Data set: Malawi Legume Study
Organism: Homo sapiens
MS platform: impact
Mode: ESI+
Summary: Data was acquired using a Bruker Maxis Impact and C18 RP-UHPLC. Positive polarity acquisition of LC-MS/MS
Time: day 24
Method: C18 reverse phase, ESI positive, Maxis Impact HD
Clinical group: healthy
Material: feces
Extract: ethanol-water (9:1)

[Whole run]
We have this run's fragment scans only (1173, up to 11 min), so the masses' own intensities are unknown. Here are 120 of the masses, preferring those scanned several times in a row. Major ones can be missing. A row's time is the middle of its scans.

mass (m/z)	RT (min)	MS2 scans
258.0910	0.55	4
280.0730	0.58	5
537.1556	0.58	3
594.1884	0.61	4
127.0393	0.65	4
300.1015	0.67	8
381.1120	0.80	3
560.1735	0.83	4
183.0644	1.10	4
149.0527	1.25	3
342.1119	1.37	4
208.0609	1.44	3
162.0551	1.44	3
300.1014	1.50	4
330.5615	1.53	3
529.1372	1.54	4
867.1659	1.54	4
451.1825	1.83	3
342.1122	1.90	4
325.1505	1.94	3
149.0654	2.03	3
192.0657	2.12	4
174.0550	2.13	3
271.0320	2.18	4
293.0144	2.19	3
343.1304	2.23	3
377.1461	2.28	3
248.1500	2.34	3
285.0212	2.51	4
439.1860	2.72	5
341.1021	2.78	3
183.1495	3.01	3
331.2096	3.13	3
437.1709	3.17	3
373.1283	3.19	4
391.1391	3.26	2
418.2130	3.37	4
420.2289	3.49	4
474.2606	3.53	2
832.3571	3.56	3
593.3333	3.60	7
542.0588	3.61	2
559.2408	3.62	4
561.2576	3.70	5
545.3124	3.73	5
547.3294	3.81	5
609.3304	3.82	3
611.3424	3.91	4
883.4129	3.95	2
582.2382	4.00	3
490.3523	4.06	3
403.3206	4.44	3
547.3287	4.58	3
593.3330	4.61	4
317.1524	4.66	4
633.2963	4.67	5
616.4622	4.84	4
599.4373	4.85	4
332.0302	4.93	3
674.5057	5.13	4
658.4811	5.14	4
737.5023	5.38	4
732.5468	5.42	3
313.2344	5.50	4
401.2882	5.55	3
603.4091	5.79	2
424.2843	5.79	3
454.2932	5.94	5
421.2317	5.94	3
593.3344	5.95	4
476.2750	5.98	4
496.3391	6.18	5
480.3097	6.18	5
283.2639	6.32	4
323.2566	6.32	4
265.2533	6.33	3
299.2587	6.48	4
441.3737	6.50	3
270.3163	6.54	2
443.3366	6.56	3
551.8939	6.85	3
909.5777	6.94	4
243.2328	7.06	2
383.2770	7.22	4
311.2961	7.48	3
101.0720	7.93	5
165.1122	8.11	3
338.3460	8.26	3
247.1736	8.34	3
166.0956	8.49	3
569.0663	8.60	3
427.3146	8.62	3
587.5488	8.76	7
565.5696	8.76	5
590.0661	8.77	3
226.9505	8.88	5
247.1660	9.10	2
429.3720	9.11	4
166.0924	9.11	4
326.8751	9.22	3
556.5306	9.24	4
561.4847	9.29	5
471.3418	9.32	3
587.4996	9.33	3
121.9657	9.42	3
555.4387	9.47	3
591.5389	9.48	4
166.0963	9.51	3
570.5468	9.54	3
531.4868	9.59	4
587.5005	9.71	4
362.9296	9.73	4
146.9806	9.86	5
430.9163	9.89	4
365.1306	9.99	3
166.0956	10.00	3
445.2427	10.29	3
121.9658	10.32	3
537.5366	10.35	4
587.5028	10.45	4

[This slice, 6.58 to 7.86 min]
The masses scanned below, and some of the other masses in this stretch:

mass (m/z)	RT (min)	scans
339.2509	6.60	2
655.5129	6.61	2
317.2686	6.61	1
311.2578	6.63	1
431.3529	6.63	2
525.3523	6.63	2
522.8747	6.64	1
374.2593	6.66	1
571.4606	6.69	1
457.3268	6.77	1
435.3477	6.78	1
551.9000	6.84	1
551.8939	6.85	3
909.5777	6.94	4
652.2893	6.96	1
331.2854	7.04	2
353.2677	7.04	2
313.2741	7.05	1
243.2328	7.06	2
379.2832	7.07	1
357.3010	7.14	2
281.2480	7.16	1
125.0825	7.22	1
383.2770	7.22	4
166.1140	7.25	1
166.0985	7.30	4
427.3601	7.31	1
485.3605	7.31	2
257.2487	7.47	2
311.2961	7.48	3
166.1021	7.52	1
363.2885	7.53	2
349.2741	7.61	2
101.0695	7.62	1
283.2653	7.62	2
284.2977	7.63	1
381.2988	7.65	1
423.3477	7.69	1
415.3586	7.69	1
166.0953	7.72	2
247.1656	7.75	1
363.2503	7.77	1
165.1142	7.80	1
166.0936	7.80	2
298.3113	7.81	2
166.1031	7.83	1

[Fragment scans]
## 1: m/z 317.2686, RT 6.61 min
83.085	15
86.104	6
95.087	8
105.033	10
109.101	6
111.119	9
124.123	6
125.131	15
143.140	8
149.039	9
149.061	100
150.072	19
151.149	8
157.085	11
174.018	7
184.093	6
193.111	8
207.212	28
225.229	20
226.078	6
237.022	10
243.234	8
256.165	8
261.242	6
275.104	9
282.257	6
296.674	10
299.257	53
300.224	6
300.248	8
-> Ion C18H37O4+, likely [M+H]+ of C18H36O4; structure open.

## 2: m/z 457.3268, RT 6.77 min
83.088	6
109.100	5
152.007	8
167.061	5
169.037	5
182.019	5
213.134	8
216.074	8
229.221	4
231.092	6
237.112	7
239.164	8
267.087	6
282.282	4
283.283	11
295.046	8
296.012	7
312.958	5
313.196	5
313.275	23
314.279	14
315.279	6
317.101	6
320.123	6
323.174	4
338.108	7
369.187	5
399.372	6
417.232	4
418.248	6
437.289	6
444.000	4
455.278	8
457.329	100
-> Ion formula probably C27H46NaO4+. Another ion of the same compound would help confirm this.

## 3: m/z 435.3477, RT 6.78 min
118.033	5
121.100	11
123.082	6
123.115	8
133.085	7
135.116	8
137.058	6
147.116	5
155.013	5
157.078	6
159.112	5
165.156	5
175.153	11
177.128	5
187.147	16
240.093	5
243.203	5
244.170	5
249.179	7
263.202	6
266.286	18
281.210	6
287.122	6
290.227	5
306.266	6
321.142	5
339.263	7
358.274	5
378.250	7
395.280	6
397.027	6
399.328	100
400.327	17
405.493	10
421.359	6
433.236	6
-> Composition C27H47O4+; not identified further. Estimated probability 0.92.
Candidates for C27H46O4 [M+H]+, with the chance of each:
  19% 3beta,7beta-Dihydroxy-5beta-cholestan-26-oic acid, CC(CCCC(C)C1CCC2C3C(O)CC4CC(O)CCC4(C)C3CCC12C)C(=O)O
  7% CCCC1(O)CC2CC(O)CCC2(C)C2CCC3(C)C(C(C)CCC(=O)O)CCC3C21
  4% Bile acid, CCC1C(O)C2C3CCC(C(C)CC(C)C(=O)O)C3(C)CCC2C2(C)CCC(O)CC12
  70% none of these
Peak assignments:
  m/z 121.100 C9H13+
  m/z 135.116 C10H15+
  m/z 177.128 C12H17O+
  m/z 187.147 C14H19+
  m/z 263.202 C17H27O2+
  m/z 281.210 C17H29O3+
  m/z 399.328 C27H43O2+ (loss of 2 H2O)

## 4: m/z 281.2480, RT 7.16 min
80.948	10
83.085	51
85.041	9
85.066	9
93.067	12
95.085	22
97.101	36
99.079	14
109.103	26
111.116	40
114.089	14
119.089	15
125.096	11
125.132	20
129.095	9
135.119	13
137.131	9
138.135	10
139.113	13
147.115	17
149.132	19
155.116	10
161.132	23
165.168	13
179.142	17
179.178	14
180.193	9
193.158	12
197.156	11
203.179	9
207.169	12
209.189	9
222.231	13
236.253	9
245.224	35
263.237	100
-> Probably FA 18:2, C18H32O2, as [M+H]+. Estimated probability 0.77.
Peak assignments:
  m/z 83.085 C6H11+
  m/z 95.085 C7H11+
  m/z 97.101 C7H13+
  m/z 111.116 C8H15+
  m/z 125.096 C8H13O+
  m/z 125.132 C9H17+
  m/z 139.113 C9H15O+
  m/z 149.132 C11H17+
  m/z 179.142 C12H19O+
  m/z 193.158 C13H21O+ (loss of C5H12O)
  m/z 203.179 C15H23+
  m/z 209.189 C14H25O+ (loss of C4H8O)
  m/z 263.237 C18H31O+ (loss of H2O)

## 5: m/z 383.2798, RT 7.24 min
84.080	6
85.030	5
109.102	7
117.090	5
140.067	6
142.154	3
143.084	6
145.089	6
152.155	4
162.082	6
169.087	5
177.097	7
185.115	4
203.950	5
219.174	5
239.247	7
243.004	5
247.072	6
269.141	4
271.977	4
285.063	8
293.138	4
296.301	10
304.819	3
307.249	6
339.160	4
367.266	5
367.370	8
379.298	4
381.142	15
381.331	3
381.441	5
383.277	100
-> By mass alone: 109.102 C8H13+, 85.030 C4H5O2+, 84.080 C5H10N+. Often a marker: 84.080 (lysine or pipecolate immonium); isomers are possible.

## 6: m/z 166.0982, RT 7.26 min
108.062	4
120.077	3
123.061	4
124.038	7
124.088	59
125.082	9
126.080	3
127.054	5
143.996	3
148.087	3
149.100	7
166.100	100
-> Precursor loses C2H2O to 124.088. Candidate ion formulas, none certain: C8H12N3O+ 0.19.

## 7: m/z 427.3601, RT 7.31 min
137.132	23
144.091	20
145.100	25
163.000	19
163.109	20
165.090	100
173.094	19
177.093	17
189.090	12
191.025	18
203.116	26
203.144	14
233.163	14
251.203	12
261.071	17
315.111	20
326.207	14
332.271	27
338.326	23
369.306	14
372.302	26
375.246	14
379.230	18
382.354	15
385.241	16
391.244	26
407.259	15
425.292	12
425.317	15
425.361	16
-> Ion formula probably C29H47O2+. This scan alone may not settle the call.

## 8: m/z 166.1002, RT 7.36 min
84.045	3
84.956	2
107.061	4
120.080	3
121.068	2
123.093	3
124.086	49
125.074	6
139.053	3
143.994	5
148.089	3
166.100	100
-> By mass alone: 123.093 C7H11N2+.

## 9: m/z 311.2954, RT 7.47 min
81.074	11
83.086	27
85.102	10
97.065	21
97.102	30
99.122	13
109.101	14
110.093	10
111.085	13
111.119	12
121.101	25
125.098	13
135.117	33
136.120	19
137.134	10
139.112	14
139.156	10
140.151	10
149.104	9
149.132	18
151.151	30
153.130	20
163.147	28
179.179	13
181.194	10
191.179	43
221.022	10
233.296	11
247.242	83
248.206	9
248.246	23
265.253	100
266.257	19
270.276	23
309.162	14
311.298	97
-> Precursor loses C2H6O to 265.253. By mass alone: 97.102 C7H13+, 85.102 C6H13+, 83.086 C6H11+. Candidate ion formulas, none certain: C20H39O2+ 0.28.

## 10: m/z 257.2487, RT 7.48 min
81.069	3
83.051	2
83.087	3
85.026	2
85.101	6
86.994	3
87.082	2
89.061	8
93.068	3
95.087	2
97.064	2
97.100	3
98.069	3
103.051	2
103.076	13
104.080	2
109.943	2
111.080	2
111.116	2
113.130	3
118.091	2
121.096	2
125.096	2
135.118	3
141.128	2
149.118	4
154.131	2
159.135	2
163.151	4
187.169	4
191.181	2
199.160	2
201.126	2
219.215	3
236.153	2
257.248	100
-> Composition C16H33O2+; not identified further.

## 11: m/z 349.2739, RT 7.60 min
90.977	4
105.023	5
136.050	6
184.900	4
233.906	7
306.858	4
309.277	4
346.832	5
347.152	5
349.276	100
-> Ion formula probably C22H37O3+. This scan alone may not settle the call.

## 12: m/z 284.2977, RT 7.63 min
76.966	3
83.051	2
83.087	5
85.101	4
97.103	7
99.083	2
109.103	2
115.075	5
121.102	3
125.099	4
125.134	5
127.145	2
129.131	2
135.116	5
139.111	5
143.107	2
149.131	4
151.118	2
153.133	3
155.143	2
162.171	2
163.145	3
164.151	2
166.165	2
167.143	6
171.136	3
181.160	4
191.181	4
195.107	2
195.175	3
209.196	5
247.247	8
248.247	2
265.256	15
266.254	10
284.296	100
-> By mass alone: 125.134 C9H17+.

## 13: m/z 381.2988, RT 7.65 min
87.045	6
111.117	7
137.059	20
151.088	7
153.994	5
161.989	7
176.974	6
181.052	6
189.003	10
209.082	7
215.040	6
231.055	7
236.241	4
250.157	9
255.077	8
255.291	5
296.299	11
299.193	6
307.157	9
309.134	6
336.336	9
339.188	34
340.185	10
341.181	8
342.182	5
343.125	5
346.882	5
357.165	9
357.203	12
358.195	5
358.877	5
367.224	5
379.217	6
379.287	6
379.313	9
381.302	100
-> Ion formula probably C23H41O4+. This scan alone may not settle the call.

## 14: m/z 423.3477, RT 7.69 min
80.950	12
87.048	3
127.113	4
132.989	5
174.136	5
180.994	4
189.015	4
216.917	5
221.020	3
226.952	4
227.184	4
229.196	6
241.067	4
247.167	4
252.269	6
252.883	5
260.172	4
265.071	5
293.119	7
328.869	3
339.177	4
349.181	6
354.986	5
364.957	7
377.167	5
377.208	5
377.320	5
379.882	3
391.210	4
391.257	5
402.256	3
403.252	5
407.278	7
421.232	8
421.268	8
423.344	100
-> Ion formula probably C24H48NaO4+. Another ion of the same compound would help confirm this.

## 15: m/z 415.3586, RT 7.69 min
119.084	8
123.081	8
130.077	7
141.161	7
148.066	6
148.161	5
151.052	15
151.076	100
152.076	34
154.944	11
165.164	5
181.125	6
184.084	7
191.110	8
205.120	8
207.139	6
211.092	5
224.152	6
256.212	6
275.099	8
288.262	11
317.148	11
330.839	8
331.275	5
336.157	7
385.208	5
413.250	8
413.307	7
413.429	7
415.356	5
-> Ion formula probably C28H47O2+. This scan alone may not settle the call. Estimated probability 0.69.
Candidates for C28H46O2 [M+H]+, with the chance of each:
  10% CC(C)=CCCC(C)CCCC(C)CCCC1(C)CCc2cc(O)c(C)c(C)c2O1
  6% CC(=CCCC(C)CCCC1(C)CCc2cc(O)c(C)c(C)c2O1)CCCC(C)C
  6% dehydro-gamma-tocopherol, Cc1c(O)cc2c(c1C)OC(C)(CCCC(C)CCCC(C)CCCC(C)C)C=C2
  5% CC(=CCCC1(C)CCc2cc(O)c(C)c(C)c2O1)CCCC(C)CCCC(C)C
  5% CC(=CCCC(C)CCCC1(C)CCc2c(C)c(O)cc(C)c2O1)CCCC(C)C
  68% none of these
Peak assignments:
  m/z 123.081 C8H11O+
  m/z 151.076 C9H11O2+
  m/z 165.164 C12H21+
  m/z 207.139 C13H19O2+
  m/z 415.356 precursor

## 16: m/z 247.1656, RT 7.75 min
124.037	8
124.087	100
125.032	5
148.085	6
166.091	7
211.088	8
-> Composition C12H19N6+; not identified further. This scan alone may not settle the call. Estimated probability 0.91.
Peak assignments:
  m/z 124.087 C6H10N3+

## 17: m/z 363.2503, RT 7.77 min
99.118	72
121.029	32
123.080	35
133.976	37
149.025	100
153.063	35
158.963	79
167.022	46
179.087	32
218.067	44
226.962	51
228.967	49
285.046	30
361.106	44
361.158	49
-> Ion formula probably C22H35O4+. This scan alone may not settle the call. Much of the strong signal is not assigned to this ion.

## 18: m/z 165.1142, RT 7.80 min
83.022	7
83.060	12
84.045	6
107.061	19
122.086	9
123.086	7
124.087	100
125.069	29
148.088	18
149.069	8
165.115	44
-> Ion formula probably C8H13N4+. This scan alone may not settle the call. Estimated probability 0.76.
Peak assignments:
  m/z 83.060 C4H7N2+ (loss of C4H6N2)
  m/z 107.061 C6H7N2+ (loss of C2H6N2)
  m/z 124.087 C6H10N3+ (loss of C2H3N)
  m/z 148.088 C8H10N3+ (loss of NH3)
  m/z 165.115 precursor

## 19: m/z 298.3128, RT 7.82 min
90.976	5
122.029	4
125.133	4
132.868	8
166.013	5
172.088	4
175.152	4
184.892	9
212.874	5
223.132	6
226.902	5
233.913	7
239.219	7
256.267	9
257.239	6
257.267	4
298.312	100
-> Composition C19H40NO+; not identified further. This scan alone may not settle the call.

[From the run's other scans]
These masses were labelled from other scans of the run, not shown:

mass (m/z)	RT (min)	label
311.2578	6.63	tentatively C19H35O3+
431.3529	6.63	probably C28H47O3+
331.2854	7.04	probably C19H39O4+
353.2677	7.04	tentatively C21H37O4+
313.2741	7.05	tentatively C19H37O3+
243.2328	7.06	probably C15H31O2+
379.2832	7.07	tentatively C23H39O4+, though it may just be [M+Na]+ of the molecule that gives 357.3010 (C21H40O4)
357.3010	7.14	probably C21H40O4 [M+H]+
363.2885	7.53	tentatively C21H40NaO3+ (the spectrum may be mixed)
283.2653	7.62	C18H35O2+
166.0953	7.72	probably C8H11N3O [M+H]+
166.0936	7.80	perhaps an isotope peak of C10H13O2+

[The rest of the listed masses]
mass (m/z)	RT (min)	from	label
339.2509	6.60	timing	probably [M+Na]+ of the molecule that gives 317.2686 (C18H36O4)
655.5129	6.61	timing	probably [2M+Na]+ of the molecule that gives 317.2686 (C18H36O4)
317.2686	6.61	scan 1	probably C18H36O4 [M+H]+
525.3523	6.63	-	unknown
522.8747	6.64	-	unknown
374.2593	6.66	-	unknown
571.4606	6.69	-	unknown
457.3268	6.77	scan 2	tentatively C27H46NaO4+
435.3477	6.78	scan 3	C27H47O4+
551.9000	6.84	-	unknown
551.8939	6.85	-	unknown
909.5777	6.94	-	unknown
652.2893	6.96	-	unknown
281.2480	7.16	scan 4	likely FA 18:2, C18H32O2 [M+H]+
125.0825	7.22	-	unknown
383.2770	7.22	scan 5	unknown
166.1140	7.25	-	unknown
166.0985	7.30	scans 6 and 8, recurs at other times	unknown (perhaps background, or a peak's tail)
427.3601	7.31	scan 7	tentatively C29H47O2+
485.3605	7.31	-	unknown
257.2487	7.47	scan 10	probably C16H33O2+
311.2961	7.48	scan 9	unknown
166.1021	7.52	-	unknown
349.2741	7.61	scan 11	tentatively C22H37O3+
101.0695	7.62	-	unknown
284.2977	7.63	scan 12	unknown
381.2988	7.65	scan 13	tentatively C23H41O4+
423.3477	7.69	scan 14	tentatively C24H48NaO4+
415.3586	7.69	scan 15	tentatively C28H47O2+
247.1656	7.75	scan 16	probably C12H19N6+
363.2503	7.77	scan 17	tentatively C22H35O4+ (the spectrum may be mixed)
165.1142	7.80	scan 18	tentatively C8H13N4+
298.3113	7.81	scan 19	probably C19H40NO+
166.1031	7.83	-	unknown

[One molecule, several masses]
- At 6.61 min, 3 masses probably come from one molecule, C18H36O4: 317.2686 [M+H]+, 339.2509 [M+Na]+ and 655.5129 [2M+Na]+.